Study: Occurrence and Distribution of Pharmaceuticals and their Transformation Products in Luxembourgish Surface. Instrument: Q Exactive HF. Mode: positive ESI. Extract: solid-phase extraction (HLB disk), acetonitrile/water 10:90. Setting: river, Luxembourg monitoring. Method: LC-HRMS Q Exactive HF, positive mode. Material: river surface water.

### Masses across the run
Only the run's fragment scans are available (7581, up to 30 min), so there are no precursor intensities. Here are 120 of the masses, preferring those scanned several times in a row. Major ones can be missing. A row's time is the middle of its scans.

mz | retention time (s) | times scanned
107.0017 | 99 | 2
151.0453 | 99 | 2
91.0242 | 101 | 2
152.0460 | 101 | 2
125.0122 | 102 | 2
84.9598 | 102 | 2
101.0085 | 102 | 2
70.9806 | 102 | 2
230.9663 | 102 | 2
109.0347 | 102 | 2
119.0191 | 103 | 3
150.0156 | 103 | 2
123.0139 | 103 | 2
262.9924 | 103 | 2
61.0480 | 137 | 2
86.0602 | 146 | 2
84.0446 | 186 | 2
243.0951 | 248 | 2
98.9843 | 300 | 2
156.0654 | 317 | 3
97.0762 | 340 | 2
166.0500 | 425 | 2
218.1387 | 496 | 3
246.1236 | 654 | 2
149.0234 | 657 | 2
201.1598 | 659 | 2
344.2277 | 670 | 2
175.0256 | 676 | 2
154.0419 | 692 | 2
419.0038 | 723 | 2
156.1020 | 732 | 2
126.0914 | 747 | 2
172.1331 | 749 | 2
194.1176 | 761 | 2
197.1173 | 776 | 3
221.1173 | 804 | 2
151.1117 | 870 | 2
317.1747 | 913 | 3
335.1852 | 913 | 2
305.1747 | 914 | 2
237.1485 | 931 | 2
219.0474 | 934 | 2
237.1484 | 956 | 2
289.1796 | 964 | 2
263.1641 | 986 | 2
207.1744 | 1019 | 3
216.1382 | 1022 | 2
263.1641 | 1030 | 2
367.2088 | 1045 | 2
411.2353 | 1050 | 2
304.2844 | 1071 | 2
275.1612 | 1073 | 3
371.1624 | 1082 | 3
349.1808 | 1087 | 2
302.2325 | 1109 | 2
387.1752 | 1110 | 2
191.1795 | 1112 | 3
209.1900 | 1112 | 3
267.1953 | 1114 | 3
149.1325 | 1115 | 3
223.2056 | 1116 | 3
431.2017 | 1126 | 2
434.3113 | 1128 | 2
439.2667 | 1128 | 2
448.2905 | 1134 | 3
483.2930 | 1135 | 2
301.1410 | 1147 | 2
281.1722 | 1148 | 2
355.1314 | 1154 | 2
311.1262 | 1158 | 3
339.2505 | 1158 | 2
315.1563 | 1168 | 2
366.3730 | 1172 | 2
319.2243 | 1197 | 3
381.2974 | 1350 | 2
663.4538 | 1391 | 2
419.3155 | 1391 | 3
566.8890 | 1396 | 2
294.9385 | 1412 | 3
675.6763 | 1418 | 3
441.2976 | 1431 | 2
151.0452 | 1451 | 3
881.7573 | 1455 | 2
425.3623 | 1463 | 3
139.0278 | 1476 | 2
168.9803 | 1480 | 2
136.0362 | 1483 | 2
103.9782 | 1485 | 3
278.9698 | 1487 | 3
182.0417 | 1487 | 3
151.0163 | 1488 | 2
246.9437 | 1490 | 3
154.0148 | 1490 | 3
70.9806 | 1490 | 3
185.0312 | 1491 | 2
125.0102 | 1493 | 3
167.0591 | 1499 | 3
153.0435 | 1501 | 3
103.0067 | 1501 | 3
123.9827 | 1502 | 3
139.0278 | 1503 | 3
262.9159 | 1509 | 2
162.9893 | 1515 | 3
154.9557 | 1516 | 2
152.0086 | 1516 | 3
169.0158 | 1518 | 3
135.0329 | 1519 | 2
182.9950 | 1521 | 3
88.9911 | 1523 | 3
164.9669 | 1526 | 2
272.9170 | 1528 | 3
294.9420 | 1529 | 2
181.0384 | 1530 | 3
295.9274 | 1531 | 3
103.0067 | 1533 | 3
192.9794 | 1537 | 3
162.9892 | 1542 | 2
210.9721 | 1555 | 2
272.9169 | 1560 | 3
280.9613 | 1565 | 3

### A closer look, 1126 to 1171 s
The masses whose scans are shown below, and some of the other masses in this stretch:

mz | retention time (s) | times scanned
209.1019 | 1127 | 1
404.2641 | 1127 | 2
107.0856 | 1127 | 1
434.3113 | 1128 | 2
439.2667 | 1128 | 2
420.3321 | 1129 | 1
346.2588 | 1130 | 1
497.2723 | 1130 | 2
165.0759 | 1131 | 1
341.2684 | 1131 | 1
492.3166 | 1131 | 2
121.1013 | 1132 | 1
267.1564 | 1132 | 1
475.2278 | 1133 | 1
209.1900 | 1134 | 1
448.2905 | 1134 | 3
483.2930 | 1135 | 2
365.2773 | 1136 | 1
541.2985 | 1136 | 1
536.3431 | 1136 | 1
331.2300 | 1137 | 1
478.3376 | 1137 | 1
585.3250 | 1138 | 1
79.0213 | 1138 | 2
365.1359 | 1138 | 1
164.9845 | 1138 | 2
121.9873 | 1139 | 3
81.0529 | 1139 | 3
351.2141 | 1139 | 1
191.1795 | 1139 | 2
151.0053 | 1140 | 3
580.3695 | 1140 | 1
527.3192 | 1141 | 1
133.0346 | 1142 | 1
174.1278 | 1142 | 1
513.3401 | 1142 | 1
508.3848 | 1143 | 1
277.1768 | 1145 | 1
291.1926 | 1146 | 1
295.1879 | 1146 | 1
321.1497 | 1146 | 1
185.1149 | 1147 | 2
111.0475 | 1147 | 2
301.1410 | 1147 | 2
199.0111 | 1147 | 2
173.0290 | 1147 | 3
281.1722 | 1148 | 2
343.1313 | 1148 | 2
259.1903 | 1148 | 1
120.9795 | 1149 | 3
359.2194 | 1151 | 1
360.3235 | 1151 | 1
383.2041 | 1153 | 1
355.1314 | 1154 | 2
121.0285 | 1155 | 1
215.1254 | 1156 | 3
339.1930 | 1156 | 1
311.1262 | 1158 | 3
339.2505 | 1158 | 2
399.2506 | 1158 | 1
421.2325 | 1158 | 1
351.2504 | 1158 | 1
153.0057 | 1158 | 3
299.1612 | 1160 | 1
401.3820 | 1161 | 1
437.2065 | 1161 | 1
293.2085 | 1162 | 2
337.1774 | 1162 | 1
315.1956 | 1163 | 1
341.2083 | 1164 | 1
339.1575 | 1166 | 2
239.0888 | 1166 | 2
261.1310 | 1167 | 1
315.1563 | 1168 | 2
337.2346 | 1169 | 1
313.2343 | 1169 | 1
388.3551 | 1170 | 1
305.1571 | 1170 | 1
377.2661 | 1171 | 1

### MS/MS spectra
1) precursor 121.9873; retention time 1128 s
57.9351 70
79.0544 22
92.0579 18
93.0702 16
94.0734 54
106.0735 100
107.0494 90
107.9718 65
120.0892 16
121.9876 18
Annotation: Reads as inorganic or metal-containing ion. A better scan would help confirm this.

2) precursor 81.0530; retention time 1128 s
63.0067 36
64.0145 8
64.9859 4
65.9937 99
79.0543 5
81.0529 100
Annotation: Tentative composition C5H6N+. What was isolated is the M+1 isotope of that ion.

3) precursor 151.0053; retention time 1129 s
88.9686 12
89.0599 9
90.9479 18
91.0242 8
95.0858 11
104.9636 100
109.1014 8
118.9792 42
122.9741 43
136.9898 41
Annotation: Probably not a sample metabolite as such: iron adduct ion, FeC3H11O3+.

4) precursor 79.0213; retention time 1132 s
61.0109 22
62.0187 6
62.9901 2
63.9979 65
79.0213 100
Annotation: Dimethyl sulfoxide, C[S+](C)[O-]; C2H6OS, [M+H]+. No standard was run.
Peaks:
- 61.0109 C2H5S+ (loss of H2O)
- 79.0213 C2H7OS+ (precursor)
Possible structures for C2H6OS [M+H]+ (probability):
- 90% Dimethyl sulfoxide, C[S+](C)[O-]
- 10% none of these

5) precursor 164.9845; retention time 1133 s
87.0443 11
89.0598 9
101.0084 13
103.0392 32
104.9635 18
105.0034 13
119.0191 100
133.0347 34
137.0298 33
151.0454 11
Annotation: Neutral losses: C2H4O2 to 104.9635.

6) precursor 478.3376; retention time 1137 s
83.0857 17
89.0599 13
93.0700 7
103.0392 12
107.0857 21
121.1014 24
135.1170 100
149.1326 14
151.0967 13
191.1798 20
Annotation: C24H48NO8+; most likely C24H44O8 as [M+NH4]+. No structure assigned.
Peaks:
- 83.0857 C6H11+
- 89.0599 C4H9O2+
- 93.0700 C7H9+
- 103.0392 C4H7O3+
- 107.0857 C8H11+
- 121.1014 C9H13+
- 135.1170 C10H15+
- 149.1326 C11H17+
- 151.0967 C6H15O4+
- 191.1798 C14H23+

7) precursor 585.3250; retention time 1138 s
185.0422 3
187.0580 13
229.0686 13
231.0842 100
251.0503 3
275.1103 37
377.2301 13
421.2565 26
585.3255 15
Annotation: C28H50NaO11+; most likely C28H50O11 as [M+Na]+. No structure assigned. Likely class: Carboxylic acids and derivatives. Another ion of the same compound would help confirm this.
Peaks:
- 187.0580 C6H12NaO5+
- 229.0686 C8H14NaO6+
- 231.0842 C8H16NaO6+
- 275.1103 C10H20NaO7+
- 377.2301 C20H34NaO5+
- 421.2565 C22H38NaO6+ (loss of C6H12O5)
- 585.3255 C28H50NaO11+ (precursor)

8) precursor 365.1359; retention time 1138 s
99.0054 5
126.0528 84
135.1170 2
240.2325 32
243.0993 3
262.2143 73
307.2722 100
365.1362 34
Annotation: Tentative composition C20H22NaO5+. Another ion of the same compound would help confirm this. Some main peaks are unassigned, so the spectrum may be mixed.

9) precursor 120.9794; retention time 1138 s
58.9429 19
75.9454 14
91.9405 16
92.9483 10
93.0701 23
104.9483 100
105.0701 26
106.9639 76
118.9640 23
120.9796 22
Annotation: Reads as inorganic or metal-containing ion.

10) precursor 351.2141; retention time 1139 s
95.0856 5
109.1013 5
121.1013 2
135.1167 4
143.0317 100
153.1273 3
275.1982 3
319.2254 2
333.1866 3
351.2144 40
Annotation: Tentative composition C18H32NaO5+. This spectrum alone may not be enough to confirm it.
Peaks:
- 95.0856 C7H11+
- 109.1013 C8H13+
- 143.0317 C4H8NaO4+
- 351.2144 C18H32NaO5+ (precursor)

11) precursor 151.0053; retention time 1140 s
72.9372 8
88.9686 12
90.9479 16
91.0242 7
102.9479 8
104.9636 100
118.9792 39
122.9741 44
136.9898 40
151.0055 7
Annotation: Probably not a sample metabolite as such: iron adduct ion, FeC3H11O3+.

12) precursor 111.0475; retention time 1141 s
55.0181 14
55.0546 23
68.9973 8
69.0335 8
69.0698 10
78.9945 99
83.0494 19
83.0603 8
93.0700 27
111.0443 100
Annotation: No confident match or formula.

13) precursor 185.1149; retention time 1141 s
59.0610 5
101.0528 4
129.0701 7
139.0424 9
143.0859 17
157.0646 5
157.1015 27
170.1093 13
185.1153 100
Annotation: No confident match or formula.

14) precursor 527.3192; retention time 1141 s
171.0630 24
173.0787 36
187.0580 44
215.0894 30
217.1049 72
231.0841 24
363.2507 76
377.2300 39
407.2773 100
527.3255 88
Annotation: Candidate ion formulas, none certain: C26H48NaO9+, score 0.27.

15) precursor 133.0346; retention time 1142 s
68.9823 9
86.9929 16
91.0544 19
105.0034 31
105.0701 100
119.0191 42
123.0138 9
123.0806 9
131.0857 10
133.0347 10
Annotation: Probably not a sample metabolite as such: magnesium adduct ion, MgC3H9O4+.

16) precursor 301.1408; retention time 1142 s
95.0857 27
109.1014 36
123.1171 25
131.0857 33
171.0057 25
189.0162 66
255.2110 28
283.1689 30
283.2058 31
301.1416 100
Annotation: [M+Na]+ of C16H22O4; best candidate, uncertain: MEHP, CCCCC(CC)COC(=O)c1ccccc1C(=O)O.
Peaks:
- 95.0857 C7H11+
- 109.1014 C8H13+ (loss of C8H9NaO4)
- 123.1171 C9H15+ (loss of C7H7NaO4)
- 131.0857 C10H11+ (loss of C6H11NaO4)
- 189.0162 C8H6NaO4+ (loss of C8H16)
- 301.1416 C16H22NaO4+ (precursor)
Possible structures for C16H22O4 [M+Na]+ (probability):
- 63% MEHP, CCCCC(CC)COC(=O)c1ccccc1C(=O)O
- 8% Octyl hydrogen phthalate, CCCCCCCCOC(=O)c1ccccc1C(=O)O
- 29% none of these

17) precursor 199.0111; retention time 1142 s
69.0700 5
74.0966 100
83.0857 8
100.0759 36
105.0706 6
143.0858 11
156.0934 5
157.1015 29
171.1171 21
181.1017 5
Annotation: Probably not a sample metabolite as such: nickel adduct ion, NiC4H13O5+. A better scan would help confirm this.

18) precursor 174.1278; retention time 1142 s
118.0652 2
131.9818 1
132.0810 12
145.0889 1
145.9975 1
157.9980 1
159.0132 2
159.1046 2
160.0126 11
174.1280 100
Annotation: C12H16N+; most likely C12H15N as [M+H]+. No structure assigned. A better scan would help confirm this.
Peaks:
- 118.0652 C8H8N+ (loss of C4H8)
- 132.0810 C9H10N+ (loss of C3H6)
- 145.0889 C10H11N+•
- 159.1046 C11H13N+•
- 174.1280 C12H16N+ (precursor)
Possible structures for C12H15N [M+H]+ (probability):
- 20% 2,2,4-Trimethyl-1,2-dihydroquinoline, CC1=CC(C)(C)Nc2ccccc21
- 80% none of these

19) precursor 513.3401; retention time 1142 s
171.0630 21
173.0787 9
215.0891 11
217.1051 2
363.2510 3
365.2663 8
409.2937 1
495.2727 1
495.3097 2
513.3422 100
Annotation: Tentative composition C26H50NaO8+.
Peaks:
- 171.0630 C6H12NaO4+
- 173.0787 C6H14NaO4+
- 215.0891 C8H16NaO5+
- 217.1051 C8H18NaO5+
- 363.2510 C20H36NaO4+ (loss of C6H14O4)
- 365.2663 C20H38NaO4+ (loss of C6H12O4)
- 409.2937 C22H42NaO5+ (loss of C4H8O3)
- 513.3422 C26H50NaO8+ (precursor)

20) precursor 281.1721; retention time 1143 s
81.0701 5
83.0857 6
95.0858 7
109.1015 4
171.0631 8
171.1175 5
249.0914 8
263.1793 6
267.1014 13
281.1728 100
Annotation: C14H26NaO4+; most likely C14H26O4 as [M+Na]+. No structure assigned. Another ion of the same compound would help confirm this.
Peaks:
- 81.0701 C6H9+
- 83.0857 C6H11+ (loss of C8H15NaO4)
- 95.0858 C7H11+ (loss of C7H15NaO4)
- 109.1015 C8H13+ (loss of C6H13NaO4)
- 171.0631 C6H12NaO4+ (loss of C8H14)
- 171.1175 C13H15+
- 281.1728 C14H26NaO4+ (precursor)

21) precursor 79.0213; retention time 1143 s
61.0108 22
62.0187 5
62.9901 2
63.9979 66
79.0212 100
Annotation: Dimethyl sulfoxide, C[S+](C)[O-]; C2H6OS, [M+H]+. No standard was run.
Peaks:
- 61.0108 C2H5S+ (loss of H2O)
- 79.0212 C2H7OS+ (precursor)
Possible structures for C2H6OS [M+H]+ (probability):
- 90% Dimethyl sulfoxide, C[S+](C)[O-]
- 10% none of these

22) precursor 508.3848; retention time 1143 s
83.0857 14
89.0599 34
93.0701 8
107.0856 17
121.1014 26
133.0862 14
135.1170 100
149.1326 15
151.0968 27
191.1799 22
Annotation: C26H54NO8+; most likely C26H50O8 as [M+NH4]+. No structure assigned.
Peaks:
- 83.0857 C6H11+
- 89.0599 C4H9O2+
- 93.0701 C7H9+
- 107.0856 C8H11+
- 121.1014 C9H13+
- 133.0862 C6H13O3+
- 135.1170 C10H15+
- 149.1326 C11H17+
- 151.0968 C6H15O4+
- 191.1799 C14H23+

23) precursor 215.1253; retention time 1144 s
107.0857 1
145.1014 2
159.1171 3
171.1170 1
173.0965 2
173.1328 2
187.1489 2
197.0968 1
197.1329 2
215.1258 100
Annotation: No annotation.

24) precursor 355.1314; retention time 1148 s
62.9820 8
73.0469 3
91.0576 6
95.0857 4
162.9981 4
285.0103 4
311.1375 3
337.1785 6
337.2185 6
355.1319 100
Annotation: Fragments with one fitting formula: 95.0857 C7H11+.

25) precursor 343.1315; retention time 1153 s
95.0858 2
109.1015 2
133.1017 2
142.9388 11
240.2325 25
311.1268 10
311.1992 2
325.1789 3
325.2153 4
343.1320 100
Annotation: Fragments with one fitting formula: 133.1017 C10H13+, 109.1015 C8H13+, 95.0858 C7H11+.

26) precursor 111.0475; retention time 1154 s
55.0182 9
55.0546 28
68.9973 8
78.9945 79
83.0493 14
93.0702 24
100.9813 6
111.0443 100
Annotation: Unknown.

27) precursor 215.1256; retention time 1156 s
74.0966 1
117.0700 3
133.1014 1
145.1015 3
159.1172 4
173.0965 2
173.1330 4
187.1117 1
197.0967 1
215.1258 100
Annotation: Fragments with one fitting formula: 74.0966 C4H12N+.

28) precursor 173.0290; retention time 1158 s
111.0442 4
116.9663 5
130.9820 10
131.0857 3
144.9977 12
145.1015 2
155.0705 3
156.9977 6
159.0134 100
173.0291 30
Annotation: Neutral losses: C2H4 to 144.9977, C3H6 to 130.9820.

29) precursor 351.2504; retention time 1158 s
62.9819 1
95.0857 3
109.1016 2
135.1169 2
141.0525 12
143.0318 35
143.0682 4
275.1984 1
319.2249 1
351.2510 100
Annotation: Candidate ion formulas, none certain: C19H36NaO4+, score 0.08. Fragments with one fitting formula: 135.1169 C10H15+, 109.1016 C8H13+, 95.0857 C7H11+.

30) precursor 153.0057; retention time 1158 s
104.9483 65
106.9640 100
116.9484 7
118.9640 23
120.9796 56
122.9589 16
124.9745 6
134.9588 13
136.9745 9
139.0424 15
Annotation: Reads as inorganic or metal-containing ion.

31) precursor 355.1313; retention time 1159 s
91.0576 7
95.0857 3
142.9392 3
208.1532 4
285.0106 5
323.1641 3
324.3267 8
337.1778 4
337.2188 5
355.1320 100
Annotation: Fragments with one fitting formula: 95.0857 C7H11+.

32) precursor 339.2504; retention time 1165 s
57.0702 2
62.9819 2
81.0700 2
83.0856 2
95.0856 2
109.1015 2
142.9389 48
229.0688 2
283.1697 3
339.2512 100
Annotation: Tentative composition C18H36NaO4+. A better scan would help confirm this.

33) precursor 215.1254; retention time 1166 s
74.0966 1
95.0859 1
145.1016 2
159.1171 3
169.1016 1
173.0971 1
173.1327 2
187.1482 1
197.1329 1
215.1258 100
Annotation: Fragments with one fitting formula: 74.0966 C4H12N+.

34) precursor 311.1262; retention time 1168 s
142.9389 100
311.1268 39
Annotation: Tentative composition C17H20NaO4+. Another ion of the same compound would help confirm this. Some main peaks are unassigned, so the spectrum may be mixed.

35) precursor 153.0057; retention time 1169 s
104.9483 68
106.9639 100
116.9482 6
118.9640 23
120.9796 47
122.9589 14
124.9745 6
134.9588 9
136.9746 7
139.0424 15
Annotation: Reads as inorganic or metal-containing ion.

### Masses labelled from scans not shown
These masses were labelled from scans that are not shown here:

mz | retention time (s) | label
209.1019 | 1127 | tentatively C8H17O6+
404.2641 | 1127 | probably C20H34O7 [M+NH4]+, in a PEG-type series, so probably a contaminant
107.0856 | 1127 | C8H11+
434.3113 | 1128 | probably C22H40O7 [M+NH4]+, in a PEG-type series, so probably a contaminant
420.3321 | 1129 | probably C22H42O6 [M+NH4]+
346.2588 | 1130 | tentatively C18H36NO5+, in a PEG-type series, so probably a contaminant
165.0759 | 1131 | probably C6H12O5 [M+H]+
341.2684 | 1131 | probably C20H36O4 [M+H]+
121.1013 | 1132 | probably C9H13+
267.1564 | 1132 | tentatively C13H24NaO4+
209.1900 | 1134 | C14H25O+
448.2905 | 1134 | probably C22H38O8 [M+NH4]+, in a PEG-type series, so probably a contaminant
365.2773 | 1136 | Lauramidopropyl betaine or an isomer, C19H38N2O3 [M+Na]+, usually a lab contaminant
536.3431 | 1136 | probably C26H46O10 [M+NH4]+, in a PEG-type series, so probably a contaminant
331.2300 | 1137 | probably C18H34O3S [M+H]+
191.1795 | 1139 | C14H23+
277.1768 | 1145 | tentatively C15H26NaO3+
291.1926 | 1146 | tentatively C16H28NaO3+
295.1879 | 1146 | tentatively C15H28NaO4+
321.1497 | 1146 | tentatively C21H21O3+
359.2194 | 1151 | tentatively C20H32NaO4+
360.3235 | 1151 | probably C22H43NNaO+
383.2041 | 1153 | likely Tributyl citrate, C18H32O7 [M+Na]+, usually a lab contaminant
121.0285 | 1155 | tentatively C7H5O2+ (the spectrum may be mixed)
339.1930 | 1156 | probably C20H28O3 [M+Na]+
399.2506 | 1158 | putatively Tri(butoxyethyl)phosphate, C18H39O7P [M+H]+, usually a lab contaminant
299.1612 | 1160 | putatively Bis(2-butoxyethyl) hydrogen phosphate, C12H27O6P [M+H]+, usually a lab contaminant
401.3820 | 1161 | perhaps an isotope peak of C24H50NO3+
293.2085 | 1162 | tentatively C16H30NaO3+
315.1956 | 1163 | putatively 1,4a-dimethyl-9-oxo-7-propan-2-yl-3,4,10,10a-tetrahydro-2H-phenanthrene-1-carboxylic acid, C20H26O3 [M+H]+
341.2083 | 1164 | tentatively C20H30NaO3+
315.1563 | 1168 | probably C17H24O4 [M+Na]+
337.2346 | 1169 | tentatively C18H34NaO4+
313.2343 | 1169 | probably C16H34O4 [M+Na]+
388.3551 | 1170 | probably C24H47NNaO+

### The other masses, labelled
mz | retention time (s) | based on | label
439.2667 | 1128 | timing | probably [M+Na]+ of the molecule that gives 434.3113 (C22H40O7), in a PEG-type series, so probably a contaminant
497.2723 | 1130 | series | probably a PEG-type polymer or detergent, one of a series 44.026 Da apart in neutral mass
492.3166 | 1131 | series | probably a PEG-type polymer or detergent, one of a series 44.026 Da apart in neutral mass
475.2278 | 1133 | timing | probably [M+2Na-H]+ of the molecule that gives 448.2905 (C22H38O8), in a PEG-type series, so probably a contaminant
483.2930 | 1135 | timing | probably [M+Na]+ of the molecule that gives 478.3376 (C24H44O8), in a PEG-type series, so probably a contaminant
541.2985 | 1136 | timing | probably [M+Na]+ of the molecule that gives 536.3431 (C26H46O10), in a PEG-type series, so probably a contaminant
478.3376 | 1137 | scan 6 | probably C24H44O8 [M+NH4]+, in a PEG-type series, so probably a contaminant
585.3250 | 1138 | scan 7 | probably C28H50O11 [M+Na]+, in a PEG-type series, so probably a contaminant
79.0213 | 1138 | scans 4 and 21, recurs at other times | Dimethyl sulfoxide, C2H6OS [M+H]+, usually a lab contaminant (perhaps background, or a peak's tail)
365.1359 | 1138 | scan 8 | tentatively C20H22NaO5+ (the spectrum may be mixed)
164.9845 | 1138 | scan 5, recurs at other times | unlabelled (perhaps background, or a peak's tail)
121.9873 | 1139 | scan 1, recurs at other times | probably an inorganic or metal-containing ion (perhaps background, or a peak's tail)
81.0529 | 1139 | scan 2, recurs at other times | perhaps an isotope peak of C5H6N+ (perhaps background, or a peak's tail)
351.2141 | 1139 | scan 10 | tentatively C18H32NaO5+
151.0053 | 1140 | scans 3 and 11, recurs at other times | probably an iron adduct ion (perhaps background, or a peak's tail)
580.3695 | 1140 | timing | probably [M+NH4]+ of the molecule that gives 585.3250 (C28H50O11), in a PEG-type series, so probably a contaminant
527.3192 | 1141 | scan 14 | unlabelled
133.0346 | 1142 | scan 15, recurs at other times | probably a magnesium adduct ion (perhaps background, or a peak's tail)
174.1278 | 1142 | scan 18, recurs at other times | probably C12H15N [M+H]+ (perhaps background, or a peak's tail)
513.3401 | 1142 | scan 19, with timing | probably [M+Na]+ of the molecule that gives 508.3848 (C26H50O8)
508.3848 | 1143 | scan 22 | probably C26H50O8 [M+NH4]+
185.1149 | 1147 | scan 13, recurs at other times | unlabelled (perhaps background, or a peak's tail)
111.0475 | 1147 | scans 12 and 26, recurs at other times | unlabelled (perhaps background, or a peak's tail)
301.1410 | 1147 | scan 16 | tentatively MEHP, C16H22O4 [M+Na]+, usually a lab contaminant
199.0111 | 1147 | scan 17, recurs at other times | probably a nickel adduct ion (perhaps background, or a peak's tail)
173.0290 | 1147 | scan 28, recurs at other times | unlabelled (perhaps background, or a peak's tail)
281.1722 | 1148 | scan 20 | probably C14H26O4 [M+Na]+
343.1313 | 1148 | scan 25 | unlabelled
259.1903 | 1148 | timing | probably [M+H]+ of the molecule that gives 281.1722 (C14H26O4)
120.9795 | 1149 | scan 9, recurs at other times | probably an inorganic or metal-containing ion (perhaps background, or a peak's tail)
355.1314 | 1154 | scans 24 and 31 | unlabelled
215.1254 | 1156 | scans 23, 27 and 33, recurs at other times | unlabelled (perhaps background, or a peak's tail)
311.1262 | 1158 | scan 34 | tentatively C17H20NaO4+ (the spectrum may be mixed)
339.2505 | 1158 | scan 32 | tentatively C18H36NaO4+
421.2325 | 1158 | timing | probably [M+Na]+ of the molecule that gives 399.2506 (putatively Tri(butoxyethyl)phosphate), usually a lab contaminant
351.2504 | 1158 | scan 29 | unlabelled
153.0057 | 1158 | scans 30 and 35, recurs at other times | probably an inorganic or metal-containing ion (perhaps background, or a peak's tail)
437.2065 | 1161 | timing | probably [M+K]+ of the molecule that gives 399.2506 (putatively Tri(butoxyethyl)phosphate), usually a lab contaminant
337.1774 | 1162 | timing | probably [M+Na]+ of the molecule that gives 315.1956 (C20H26O3)
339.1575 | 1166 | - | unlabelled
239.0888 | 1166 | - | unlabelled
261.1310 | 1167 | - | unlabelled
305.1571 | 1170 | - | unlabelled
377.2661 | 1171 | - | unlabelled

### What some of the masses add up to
- At 1128 s, 2 masses probably come from one molecule, C22H40O7, in a PEG-type series, so probably a contaminant: 434.3113 [M+NH4]+ and 439.2667 [M+Na]+.
- At 1134 s, 2 masses probably come from one molecule, C22H38O8, in a PEG-type series, so probably a contaminant: 448.2905 [M+NH4]+ and 475.2278 [M+2Na-H]+.
- At 1136 s, 2 masses probably come from one molecule, C26H46O10, in a PEG-type series, so probably a contaminant: 536.3431 [M+NH4]+ and 541.2985 [M+Na]+.
- At 1137 s, 2 masses probably come from one molecule, C24H44O8, in a PEG-type series, so probably a contaminant: 478.3376 [M+NH4]+ and 483.2930 [M+Na]+.
- At 1138 s, 2 masses probably come from one molecule, C28H50O11, in a PEG-type series, so probably a contaminant: 585.3250 [M+Na]+ and 580.3695 [M+NH4]+.
- At 1143 s, 2 masses probably come from one molecule, C26H50O8: 508.3848 [M+NH4]+ and 513.3401 [M+Na]+.
- At 1148 s, 2 masses probably come from one molecule, C14H26O4: 281.1722 [M+Na]+ and 259.1903 [M+H]+.
- At 1158 s, 3 masses probably come from one molecule, putatively Tri(butoxyethyl)phosphate (C18H39O7P), usually a lab contaminant: 399.2506 [M+H]+, 421.2325 [M+Na]+ and 437.2065 [M+K]+.
- At 1163 s, 2 masses probably come from one molecule, putatively 1,4a-dimethyl-9-oxo-7-propan-2-yl-3,4,10,10a-tetrahydro-2H-phenanthrene-1-carboxylic acid (C20H26O3): 315.1956 [M+H]+ and 337.1774 [M+Na]+.